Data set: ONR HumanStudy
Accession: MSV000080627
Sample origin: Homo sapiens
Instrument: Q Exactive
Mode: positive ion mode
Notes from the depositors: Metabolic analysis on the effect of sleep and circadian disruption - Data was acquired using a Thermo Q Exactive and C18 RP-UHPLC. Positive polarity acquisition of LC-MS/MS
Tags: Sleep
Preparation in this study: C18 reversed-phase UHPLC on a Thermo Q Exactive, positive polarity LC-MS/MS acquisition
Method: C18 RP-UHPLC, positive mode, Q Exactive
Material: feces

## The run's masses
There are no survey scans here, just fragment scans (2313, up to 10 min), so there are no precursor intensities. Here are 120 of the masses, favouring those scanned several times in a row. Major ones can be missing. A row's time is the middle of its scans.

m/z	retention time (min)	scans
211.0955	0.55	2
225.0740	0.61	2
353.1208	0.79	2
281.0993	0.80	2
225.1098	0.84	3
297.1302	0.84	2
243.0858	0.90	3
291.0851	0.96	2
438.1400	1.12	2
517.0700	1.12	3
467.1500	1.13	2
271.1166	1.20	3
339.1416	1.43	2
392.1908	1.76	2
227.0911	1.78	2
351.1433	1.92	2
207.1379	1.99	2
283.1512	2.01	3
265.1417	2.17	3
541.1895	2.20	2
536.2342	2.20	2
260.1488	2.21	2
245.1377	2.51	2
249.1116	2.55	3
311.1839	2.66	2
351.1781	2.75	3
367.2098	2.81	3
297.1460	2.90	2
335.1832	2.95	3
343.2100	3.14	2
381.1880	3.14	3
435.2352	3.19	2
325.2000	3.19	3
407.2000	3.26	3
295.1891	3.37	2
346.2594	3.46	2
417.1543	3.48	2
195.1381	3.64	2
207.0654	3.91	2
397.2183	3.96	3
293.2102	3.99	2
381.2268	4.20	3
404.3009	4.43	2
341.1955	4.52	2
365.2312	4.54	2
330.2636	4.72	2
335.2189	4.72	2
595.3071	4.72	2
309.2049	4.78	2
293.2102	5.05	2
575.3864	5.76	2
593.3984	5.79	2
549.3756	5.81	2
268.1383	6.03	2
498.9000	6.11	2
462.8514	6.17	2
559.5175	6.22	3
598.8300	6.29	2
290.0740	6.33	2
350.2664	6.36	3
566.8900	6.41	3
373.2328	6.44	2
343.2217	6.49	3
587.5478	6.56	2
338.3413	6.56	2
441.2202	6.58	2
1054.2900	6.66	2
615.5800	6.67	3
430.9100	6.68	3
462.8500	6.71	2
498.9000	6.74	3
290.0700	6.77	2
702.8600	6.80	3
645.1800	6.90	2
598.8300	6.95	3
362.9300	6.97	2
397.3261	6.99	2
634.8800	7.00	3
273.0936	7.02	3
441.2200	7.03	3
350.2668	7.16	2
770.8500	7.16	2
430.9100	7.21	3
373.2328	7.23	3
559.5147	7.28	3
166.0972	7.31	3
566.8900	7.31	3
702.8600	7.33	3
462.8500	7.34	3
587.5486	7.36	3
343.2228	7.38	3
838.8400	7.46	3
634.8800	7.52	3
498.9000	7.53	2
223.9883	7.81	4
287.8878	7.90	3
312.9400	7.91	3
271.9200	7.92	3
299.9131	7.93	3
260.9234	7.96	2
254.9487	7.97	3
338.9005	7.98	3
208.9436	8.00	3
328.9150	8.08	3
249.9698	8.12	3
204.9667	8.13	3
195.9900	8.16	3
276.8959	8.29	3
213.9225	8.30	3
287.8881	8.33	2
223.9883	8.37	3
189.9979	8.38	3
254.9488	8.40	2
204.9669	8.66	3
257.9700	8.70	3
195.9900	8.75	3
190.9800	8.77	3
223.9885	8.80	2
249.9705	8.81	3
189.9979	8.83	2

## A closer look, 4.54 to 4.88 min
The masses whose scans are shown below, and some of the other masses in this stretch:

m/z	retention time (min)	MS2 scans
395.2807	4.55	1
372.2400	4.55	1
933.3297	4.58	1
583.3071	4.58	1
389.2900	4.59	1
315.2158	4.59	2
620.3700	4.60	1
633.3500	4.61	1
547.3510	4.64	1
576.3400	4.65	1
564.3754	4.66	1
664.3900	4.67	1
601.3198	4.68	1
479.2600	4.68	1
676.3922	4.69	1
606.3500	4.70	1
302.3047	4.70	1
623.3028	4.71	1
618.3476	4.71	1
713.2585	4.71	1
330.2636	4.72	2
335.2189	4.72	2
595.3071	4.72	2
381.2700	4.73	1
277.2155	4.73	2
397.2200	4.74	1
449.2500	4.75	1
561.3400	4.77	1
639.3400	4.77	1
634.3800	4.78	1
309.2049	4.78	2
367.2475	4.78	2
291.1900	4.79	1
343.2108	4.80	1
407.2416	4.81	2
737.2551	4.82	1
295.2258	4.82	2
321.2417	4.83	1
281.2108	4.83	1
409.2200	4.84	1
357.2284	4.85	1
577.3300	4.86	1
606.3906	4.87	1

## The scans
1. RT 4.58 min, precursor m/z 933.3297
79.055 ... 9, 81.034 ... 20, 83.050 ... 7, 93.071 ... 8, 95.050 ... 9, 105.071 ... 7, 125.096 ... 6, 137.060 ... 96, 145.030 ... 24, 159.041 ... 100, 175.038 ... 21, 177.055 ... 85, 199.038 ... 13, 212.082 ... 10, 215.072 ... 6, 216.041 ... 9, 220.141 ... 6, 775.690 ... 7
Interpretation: C50H54NaO16+; most likely C50H54O16 as [M+Na]+. No structure assigned. This ion alone may not settle the call. Estimated probability 0.91.
Peak formulas, by exact mass:
  m/z 79.055 C6H7+
  m/z 81.034 C5H5O+
  m/z 83.050 C5H7O+
  m/z 93.071 C7H9+
  m/z 95.050 C6H7O+
  m/z 105.071 C8H9+
  m/z 137.060 C8H9O2+
  m/z 159.041 C8H8NaO2+
  m/z 175.038 C10H7O3+
  m/z 177.055 C10H9O3+
  m/z 199.038 C12H7O3+
  m/z 215.072 C13H11O3+

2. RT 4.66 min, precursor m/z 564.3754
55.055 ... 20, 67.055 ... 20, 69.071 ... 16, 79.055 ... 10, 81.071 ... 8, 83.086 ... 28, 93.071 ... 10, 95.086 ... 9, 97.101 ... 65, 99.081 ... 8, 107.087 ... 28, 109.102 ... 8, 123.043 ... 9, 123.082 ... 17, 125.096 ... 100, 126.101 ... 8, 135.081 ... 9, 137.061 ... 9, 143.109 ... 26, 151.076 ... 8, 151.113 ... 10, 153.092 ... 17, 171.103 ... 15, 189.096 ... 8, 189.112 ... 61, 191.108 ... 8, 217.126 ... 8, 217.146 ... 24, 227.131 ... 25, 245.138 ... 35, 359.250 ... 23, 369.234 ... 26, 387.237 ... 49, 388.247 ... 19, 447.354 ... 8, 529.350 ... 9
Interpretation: Composition C28H54NO10+; not identified further. Estimated probability 0.96.
Peak formulas, by exact mass:
  m/z 55.055 C4H7+
  m/z 67.055 C5H7+
  m/z 69.071 C5H9+
  m/z 79.055 C6H7+
  m/z 81.071 C6H9+
  m/z 83.086 C6H11+
  m/z 93.071 C7H9+
  m/z 95.086 C7H11+
  m/z 97.101 C7H13+
  m/z 99.081 C6H11O+
  m/z 107.087 C8H11+
  m/z 109.102 C8H13+
  m/z 123.043 C7H7O2+
  m/z 135.081 C9H11O+
  m/z 137.061 C8H9O2+
  m/z 151.076 C9H11O2+
  m/z 153.092 C9H13O2+
  m/z 189.112 C9H17O4+
  m/z 191.108 C12H15O2+
  m/z 245.138 C12H21O5+
  m/z 387.237 C20H35O7+

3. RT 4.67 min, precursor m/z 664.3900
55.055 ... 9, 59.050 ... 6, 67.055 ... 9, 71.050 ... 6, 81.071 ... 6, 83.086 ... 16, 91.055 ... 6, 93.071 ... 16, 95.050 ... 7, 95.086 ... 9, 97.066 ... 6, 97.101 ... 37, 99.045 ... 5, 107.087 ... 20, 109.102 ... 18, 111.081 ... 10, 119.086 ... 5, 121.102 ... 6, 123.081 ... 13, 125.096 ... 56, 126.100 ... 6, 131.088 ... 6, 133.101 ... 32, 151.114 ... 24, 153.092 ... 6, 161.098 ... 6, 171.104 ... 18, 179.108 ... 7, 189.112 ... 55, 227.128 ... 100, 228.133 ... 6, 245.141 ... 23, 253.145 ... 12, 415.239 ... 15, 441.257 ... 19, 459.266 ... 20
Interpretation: Composition C32H58NO13+; not identified further. Estimated probability 0.99.
Peak formulas, by exact mass:
  m/z 55.055 C4H7+
  m/z 59.050 C3H7O+
  m/z 67.055 C5H7+
  m/z 71.050 C4H7O+
  m/z 81.071 C6H9+
  m/z 83.086 C6H11+
  m/z 91.055 C7H7+
  m/z 93.071 C7H9+
  m/z 95.050 C6H7O+
  m/z 95.086 C7H11+
  m/z 97.066 C6H9O+
  m/z 97.101 C7H13+
  m/z 99.045 C5H7O2+
  m/z 107.087 C8H11+
  m/z 109.102 C8H13+
  m/z 111.081 C7H11O+
  m/z 119.086 C9H11+
  m/z 121.102 C9H13+
  m/z 133.101 C10H13+
  m/z 189.112 C9H17O4+
  m/z 227.128 C12H19O4+

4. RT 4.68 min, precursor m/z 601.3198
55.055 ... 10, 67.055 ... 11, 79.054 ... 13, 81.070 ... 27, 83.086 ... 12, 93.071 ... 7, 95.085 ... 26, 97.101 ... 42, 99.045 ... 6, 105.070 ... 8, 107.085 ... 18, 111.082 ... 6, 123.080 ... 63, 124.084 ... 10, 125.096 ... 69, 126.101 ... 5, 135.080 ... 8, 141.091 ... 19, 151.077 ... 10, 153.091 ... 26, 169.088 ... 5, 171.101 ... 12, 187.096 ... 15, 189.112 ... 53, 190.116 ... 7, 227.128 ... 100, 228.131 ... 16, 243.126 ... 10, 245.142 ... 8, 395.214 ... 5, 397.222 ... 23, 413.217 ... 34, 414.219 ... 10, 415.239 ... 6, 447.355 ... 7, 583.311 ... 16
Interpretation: C30H49O12+; most likely C30H48O12 as [M+H]+. No structure assigned. Estimated probability 0.93.
Peak formulas, by exact mass:
  m/z 55.055 C4H7+
  m/z 67.055 C5H7+
  m/z 79.054 C6H7+
  m/z 81.070 C6H9+
  m/z 83.086 C6H11+
  m/z 93.071 C7H9+
  m/z 95.085 C7H11+
  m/z 97.101 C7H13+
  m/z 99.045 C5H7O2+
  m/z 105.070 C8H9+
  m/z 107.085 C8H11+
  m/z 111.082 C7H11O+
  m/z 135.080 C9H11O+
  m/z 141.091 C8H13O2+
  m/z 153.091 C9H13O2+
  m/z 171.101 C9H15O3+
  m/z 187.096 C9H15O4+
  m/z 189.112 C9H17O4+
  m/z 227.128 C12H19O4+
  m/z 397.222 C21H33O7+
  m/z 413.217 C21H33O8+
  m/z 583.311 C30H47O11+

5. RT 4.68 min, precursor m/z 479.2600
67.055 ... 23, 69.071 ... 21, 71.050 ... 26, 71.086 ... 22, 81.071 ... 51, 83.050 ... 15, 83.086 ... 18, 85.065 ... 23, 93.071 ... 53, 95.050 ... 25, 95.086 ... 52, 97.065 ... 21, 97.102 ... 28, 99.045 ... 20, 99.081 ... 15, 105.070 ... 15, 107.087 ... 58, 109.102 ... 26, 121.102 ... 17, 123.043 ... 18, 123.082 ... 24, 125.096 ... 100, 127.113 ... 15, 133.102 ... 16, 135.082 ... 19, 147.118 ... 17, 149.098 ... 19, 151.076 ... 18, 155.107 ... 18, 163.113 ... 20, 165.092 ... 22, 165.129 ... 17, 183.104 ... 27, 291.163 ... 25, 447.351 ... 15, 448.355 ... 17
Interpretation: Tentative formulas, best first: C21H39N2O10+ 0.14. Fragments with one fitting formula: 165.092 C10H13O2+, 163.113 C11H15O+, 155.107 C9H15O2+, 133.102 C10H13+, 127.113 C8H15O+, 121.102 C9H13+, 109.102 C8H13+, 107.087 C8H11+, 105.070 C8H9+, 99.081 C6H11O+, 99.045 C5H7O2+, 97.102 C7H13+, 95.086 C7H11+, 93.071 C7H9+, 83.086 C6H11+, 83.050 C5H7O+, 81.071 C6H9+, 71.086 C5H11+, 71.050 C4H7O+, 69.071 C5H9+, 67.055 C5H7+.

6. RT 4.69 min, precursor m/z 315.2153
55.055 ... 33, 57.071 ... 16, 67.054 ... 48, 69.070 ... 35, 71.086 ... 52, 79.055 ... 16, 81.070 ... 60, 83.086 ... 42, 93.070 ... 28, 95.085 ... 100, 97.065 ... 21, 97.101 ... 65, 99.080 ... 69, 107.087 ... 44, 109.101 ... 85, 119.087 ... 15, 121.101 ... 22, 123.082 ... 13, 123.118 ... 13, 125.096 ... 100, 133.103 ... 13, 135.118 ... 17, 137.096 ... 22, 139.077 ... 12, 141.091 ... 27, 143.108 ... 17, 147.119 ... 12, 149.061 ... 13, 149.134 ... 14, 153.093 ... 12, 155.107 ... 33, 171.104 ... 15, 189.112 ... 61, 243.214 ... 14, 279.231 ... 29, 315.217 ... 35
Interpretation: C17H31O5+; most likely C17H30O5 as [M+H]+. No structure assigned. Estimated probability 0.78.
Peak formulas, by exact mass:
  m/z 55.055 C4H7+
  m/z 57.071 C4H9+
  m/z 67.054 C5H7+
  m/z 69.070 C5H9+
  m/z 71.086 C5H11+
  m/z 79.055 C6H7+
  m/z 81.070 C6H9+
  m/z 83.086 C6H11+
  m/z 93.070 C7H9+
  m/z 95.085 C7H11+
  m/z 97.065 C6H9O+
  m/z 97.101 C7H13+
  m/z 99.080 C6H11O+
  m/z 107.087 C8H11+
  m/z 109.101 C8H13+
  m/z 119.087 C9H11+
  m/z 121.101 C9H13+
  m/z 137.096 C9H13O+
  m/z 141.091 C8H13O2+
  m/z 155.107 C9H15O2+
  m/z 189.112 C9H17O4+
  m/z 315.217 precursor

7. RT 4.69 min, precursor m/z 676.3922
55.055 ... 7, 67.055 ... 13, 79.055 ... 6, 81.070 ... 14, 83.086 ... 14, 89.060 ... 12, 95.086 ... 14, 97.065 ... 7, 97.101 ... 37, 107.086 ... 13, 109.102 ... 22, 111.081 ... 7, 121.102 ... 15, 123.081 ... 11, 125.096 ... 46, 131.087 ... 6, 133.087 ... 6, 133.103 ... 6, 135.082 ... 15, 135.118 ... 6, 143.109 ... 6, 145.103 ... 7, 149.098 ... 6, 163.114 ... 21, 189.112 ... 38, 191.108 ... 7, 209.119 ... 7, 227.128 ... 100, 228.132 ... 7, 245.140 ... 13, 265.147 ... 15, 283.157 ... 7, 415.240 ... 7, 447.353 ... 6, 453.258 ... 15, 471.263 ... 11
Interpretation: Fragments with one fitting formula: 135.118 C10H15+, 121.102 C9H13+, 111.081 C7H11O+, 109.102 C8H13+, 107.086 C8H11+, 97.101 C7H13+, 95.086 C7H11+, 89.060 C4H9O2+, 83.086 C6H11+, 81.070 C6H9+, 79.055 C6H7+, 67.055 C5H7+, 55.055 C4H7+.

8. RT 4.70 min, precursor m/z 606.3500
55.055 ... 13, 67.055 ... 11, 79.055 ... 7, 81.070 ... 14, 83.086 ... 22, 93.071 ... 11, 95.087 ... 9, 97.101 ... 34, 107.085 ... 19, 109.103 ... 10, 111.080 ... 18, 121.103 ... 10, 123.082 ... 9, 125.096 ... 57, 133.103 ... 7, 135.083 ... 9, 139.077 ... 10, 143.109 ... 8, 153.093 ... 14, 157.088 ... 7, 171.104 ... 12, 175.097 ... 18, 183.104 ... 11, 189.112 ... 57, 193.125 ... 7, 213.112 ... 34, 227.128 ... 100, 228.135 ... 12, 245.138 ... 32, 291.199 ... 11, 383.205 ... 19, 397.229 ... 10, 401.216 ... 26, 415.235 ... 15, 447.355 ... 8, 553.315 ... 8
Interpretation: Ion formula probably C29H52NO12+.
Peak formulas, by exact mass:
  m/z 55.055 C4H7+
  m/z 67.055 C5H7+
  m/z 79.055 C6H7+
  m/z 81.070 C6H9+
  m/z 83.086 C6H11+
  m/z 93.071 C7H9+
  m/z 95.087 C7H11+
  m/z 97.101 C7H13+
  m/z 107.085 C8H11+
  m/z 111.080 C7H11O+
  m/z 175.097 C8H15O4+
  m/z 189.112 C9H17O4+
  m/z 213.112 C11H17O4+
  m/z 227.128 C12H19O4+
  m/z 245.138 C12H21O5+
  m/z 383.205 C20H31O7+
  m/z 401.216 C20H33O8+
  m/z 415.235 C21H35O8+

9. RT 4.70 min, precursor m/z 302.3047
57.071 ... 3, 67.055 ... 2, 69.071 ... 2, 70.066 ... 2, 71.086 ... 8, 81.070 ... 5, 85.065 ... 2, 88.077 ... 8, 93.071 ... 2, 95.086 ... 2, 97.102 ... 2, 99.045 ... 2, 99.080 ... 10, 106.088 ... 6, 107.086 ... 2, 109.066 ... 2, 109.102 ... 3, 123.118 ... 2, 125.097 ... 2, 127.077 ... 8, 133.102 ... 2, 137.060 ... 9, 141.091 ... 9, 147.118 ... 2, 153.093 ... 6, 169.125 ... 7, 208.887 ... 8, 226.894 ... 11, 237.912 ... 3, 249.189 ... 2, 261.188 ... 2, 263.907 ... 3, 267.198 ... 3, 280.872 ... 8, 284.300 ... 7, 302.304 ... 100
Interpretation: Composition C18H40NO2+; not identified further. This scan alone may not settle the call.

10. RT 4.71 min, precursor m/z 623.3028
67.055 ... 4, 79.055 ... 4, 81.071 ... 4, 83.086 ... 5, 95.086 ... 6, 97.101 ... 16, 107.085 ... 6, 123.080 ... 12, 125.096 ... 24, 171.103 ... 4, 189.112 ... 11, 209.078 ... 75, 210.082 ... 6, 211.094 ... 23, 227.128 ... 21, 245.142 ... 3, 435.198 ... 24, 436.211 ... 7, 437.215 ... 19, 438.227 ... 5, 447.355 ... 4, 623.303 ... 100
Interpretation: Appears at about the same time as scan 4, and the two masses fit one molecule, C30H48O12, as [M+H]+ there and [M+Na]+ here. So this ion is probably C30H48NaO12+.
Peak formulas, by exact mass:
  m/z 67.055 C5H7+
  m/z 79.055 C6H7+
  m/z 81.071 C6H9+
  m/z 83.086 C6H11+
  m/z 95.086 C7H11+
  m/z 97.101 C7H13+
  m/z 107.085 C8H11+
  m/z 189.112 C9H17O4+
  m/z 209.078 C9H14NaO4+
  m/z 211.094 C9H16NaO4+
  m/z 227.128 C12H19O4+
  m/z 623.303 precursor

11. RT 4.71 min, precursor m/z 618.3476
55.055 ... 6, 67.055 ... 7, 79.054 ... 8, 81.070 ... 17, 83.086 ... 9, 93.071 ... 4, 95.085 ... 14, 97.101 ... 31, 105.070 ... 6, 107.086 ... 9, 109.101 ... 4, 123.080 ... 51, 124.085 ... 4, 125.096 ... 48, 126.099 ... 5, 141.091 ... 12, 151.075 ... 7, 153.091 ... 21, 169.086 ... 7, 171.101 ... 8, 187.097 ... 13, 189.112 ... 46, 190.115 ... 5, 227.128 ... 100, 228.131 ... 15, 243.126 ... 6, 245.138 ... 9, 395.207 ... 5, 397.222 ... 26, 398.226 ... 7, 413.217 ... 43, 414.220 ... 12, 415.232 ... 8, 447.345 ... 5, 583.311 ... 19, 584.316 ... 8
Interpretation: Appears at about the same time as scan 4, and the two masses fit one molecule, C30H48O12, as [M+H]+ there and [M+NH4]+ here. The ion is then C30H52NO12+.
Peak formulas, by exact mass:
  m/z 55.055 C4H7+
  m/z 67.055 C5H7+
  m/z 79.054 C6H7+
  m/z 81.070 C6H9+
  m/z 83.086 C6H11+
  m/z 93.071 C7H9+
  m/z 95.085 C7H11+
  m/z 97.101 C7H13+
  m/z 105.070 C8H9+
  m/z 107.086 C8H11+
  m/z 109.101 C8H13+
  m/z 141.091 C8H13O2+
  m/z 151.075 C9H11O2+
  m/z 153.091 C9H13O2+
  m/z 169.086 C9H13O3+
  m/z 171.101 C9H15O3+
  m/z 187.097 C9H15O4+
  m/z 189.112 C9H17O4+
  m/z 227.128 C12H19O4+
  m/z 245.138 C12H21O5+
  m/z 395.207 C21H31O7+
  m/z 397.222 C21H33O7+
  m/z 413.217 C21H33O8+
  m/z 415.232 C21H35O8+
  m/z 447.345 C28H47O4+
  m/z 583.311 C30H47O11+

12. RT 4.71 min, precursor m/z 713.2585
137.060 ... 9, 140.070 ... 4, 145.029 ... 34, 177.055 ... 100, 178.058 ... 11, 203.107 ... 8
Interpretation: C40H41O12+; most likely C40H40O12 as [M+H]+. No structure assigned. Estimated probability 0.83.
Peak formulas, by exact mass:
  m/z 137.060 C8H9O2+
  m/z 145.029 C9H5O2+
  m/z 177.055 C10H9O3+
  m/z 203.107 C13H15O2+
Possible structures (probability):
  COc1cc(C=CC(=O)OCCCc2ccc(OC)c3c2C(COC(=O)C=Cc2ccc(O)c(OC)c2)C(c2ccc(O)c(OC)c2)O3)ccc1O as [M+H]+: 0.15
  Boehmenan, COc1cc(C=CC(=O)OCCCc2cc(OC)c3c(c2)C(COC(=O)C=Cc2ccc(O)c(OC)c2)C(c2ccc(O)c(OC)c2)O3)ccc1O as [M+H]+: 0.13
  Erythro-carolignan E, COc1cc(C=CC(=O)OCCCc2ccc(OC(COC(=O)C=Cc3ccc(O)c(OC)c3)C(O)c3ccc(O)c(OC)c3)c(OC)c2)ccc1O as [M+H-H2O]+: 0.04
  something else: 0.68

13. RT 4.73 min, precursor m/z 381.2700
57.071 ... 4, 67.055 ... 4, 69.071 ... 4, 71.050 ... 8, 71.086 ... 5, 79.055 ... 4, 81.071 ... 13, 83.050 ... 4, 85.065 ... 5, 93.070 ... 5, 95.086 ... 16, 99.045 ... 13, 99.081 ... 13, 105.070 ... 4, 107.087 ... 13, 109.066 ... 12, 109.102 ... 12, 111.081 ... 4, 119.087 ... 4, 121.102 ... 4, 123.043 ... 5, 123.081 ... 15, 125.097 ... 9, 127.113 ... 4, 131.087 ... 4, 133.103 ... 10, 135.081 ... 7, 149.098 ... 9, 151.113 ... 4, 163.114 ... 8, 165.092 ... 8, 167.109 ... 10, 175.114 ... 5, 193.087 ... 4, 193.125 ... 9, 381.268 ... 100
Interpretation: Fragments with one fitting formula: 135.081 C9H11O+, 121.102 C9H13+, 119.087 C9H11+, 111.081 C7H11O+, 109.102 C8H13+, 109.066 C7H9O+, 107.087 C8H11+, 105.070 C8H9+, 99.081 C6H11O+, 99.045 C5H7O2+, 95.086 C7H11+, 93.070 C7H9+, 83.050 C5H7O+, 81.071 C6H9+, 79.055 C6H7+, 71.086 C5H11+, 71.050 C4H7O+, 69.071 C5H9+, 67.055 C5H7+, 57.071 C4H9+.

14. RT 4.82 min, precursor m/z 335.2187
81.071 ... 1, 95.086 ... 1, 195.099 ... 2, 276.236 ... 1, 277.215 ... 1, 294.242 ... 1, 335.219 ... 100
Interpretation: Ion formula probably C18H32NaO4+. Estimated probability 0.85.
Peak formulas, by exact mass:
  m/z 81.071 C6H9+
  m/z 95.086 C7H11+
  m/z 195.099 C9H16NaO3+
  m/z 335.219 precursor

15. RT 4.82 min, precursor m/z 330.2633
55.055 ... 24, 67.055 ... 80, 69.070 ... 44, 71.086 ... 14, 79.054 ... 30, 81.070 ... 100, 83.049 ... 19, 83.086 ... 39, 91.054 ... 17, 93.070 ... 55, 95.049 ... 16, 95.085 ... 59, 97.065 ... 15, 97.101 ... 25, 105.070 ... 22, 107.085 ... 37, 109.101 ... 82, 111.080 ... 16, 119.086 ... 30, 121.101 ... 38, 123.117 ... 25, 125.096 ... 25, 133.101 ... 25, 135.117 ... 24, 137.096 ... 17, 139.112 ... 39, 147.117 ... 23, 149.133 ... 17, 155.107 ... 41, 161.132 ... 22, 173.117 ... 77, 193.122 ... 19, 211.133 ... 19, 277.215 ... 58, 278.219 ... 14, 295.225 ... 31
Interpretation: C18H36NO4+; most likely C18H32O4 as [M+NH4]+. No structure assigned. Estimated probability 0.99.
Peak formulas, by exact mass:
  m/z 55.055 C4H7+
  m/z 67.055 C5H7+
  m/z 69.070 C5H9+
  m/z 71.086 C5H11+
  m/z 79.054 C6H7+
  m/z 81.070 C6H9+
  m/z 83.049 C5H7O+
  m/z 83.086 C6H11+
  m/z 91.054 C7H7+
  m/z 93.070 C7H9+
  m/z 95.049 C6H7O+
  m/z 95.085 C7H11+
  m/z 97.065 C6H9O+
  m/z 97.101 C7H13+
  m/z 105.070 C8H9+
  m/z 107.085 C8H11+
  m/z 109.101 C8H13+
  m/z 111.080 C7H11O+
  m/z 119.086 C9H11+
  m/z 121.101 C9H13+
  m/z 123.117 C9H15+
  m/z 133.101 C10H13+
  m/z 135.117 C10H15+
  m/z 137.096 C9H13O+
  m/z 139.112 C9H15O+
  m/z 147.117 C11H15+
  m/z 149.133 C11H17+
  m/z 155.107 C9H15O2+
  m/z 161.132 C12H17+
  m/z 173.117 C9H17O3+
  m/z 277.215 C18H29O2+
  m/z 295.225 C18H31O3+

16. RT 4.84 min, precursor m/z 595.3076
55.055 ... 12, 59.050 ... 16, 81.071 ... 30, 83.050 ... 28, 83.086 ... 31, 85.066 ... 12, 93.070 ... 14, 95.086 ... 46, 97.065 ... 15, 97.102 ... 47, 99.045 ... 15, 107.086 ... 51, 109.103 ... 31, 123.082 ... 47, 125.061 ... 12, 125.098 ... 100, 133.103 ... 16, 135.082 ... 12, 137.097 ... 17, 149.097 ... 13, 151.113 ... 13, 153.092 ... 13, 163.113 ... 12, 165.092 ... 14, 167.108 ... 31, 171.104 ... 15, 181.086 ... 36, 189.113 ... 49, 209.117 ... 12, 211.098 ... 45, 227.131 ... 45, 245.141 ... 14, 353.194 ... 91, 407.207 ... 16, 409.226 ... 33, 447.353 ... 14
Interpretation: Ion formula probably C29H48NaO11+. This ion alone may not settle the call. Estimated probability 0.83.
Peak formulas, by exact mass:
  m/z 55.055 C4H7+
  m/z 59.050 C3H7O+
  m/z 81.071 C6H9+
  m/z 83.050 C5H7O+
  m/z 83.086 C6H11+
  m/z 85.066 C5H9O+
  m/z 93.070 C7H9+
  m/z 95.086 C7H11+
  m/z 97.065 C6H9O+
  m/z 97.102 C7H13+
  m/z 99.045 C5H7O2+
  m/z 107.086 C8H11+
  m/z 135.082 C9H11O+
  m/z 137.097 C9H13O+
  m/z 149.097 C10H13O+
  m/z 153.092 C9H13O2+
  m/z 163.113 C11H15O+
  m/z 165.092 C10H13O2+
  m/z 181.086 C10H13O3+
  m/z 189.113 C9H17O4+
  m/z 209.117 C12H17O3+
  m/z 211.098 C11H15O4+

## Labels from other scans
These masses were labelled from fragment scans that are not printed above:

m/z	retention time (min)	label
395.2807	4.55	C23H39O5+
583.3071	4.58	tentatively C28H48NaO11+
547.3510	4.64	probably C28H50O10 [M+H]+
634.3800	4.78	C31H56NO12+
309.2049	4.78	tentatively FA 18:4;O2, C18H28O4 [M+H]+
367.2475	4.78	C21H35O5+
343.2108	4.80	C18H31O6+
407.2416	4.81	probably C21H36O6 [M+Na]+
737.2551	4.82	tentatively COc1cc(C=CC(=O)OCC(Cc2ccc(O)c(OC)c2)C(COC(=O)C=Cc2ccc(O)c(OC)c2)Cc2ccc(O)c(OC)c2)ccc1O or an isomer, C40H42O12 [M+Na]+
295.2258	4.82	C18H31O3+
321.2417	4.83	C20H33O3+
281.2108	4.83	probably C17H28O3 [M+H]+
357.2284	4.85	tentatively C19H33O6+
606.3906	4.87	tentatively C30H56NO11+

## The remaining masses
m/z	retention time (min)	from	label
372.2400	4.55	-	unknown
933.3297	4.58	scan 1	probably C50H54O16 [M+Na]+
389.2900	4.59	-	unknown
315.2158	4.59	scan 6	probably C17H30O5 [M+H]+
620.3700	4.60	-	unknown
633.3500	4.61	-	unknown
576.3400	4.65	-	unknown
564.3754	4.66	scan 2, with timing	probably [M+NH4]+ of the molecule that gives 547.3510 (C28H50O10)
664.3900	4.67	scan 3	C32H58NO13+
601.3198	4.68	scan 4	probably C30H48O12 [M+H]+
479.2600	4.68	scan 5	unknown
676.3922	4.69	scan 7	unknown
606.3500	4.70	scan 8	tentatively C29H52NO12+
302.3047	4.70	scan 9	probably C18H40NO2+
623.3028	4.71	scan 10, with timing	probably [M+Na]+ of the molecule that gives 601.3198 (C30H48O12)
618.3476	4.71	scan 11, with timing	probably [M+NH4]+ of the molecule that gives 601.3198 (C30H48O12)
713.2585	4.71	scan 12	probably C40H40O12 [M+H]+
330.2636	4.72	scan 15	probably C18H32O4 [M+NH4]+
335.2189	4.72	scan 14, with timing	probably [M+Na]+ of the molecule that gives 330.2636 (C18H32O4)
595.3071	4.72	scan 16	tentatively C29H48NaO11+
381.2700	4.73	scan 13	unknown
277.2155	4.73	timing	probably [M+H-2H2O]+ of the molecule that gives 330.2636 (C18H32O4)
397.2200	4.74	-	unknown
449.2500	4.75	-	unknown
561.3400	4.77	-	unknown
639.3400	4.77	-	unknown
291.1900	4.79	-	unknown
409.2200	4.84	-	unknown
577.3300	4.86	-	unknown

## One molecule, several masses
- At 4.64 min, 2 masses probably come from one molecule, C28H50O10: 547.3510 [M+H]+ and 564.3754 [M+NH4]+.
- At 4.68 min, 3 masses probably come from one molecule, C30H48O12: 601.3198 [M+H]+, 623.3028 [M+Na]+ and 618.3476 [M+NH4]+.
- At 4.72 min, 3 masses probably come from one molecule, C18H32O4: 330.2636 [M+NH4]+, 335.2189 [M+Na]+ and 277.2155 [M+H-2H2O]+.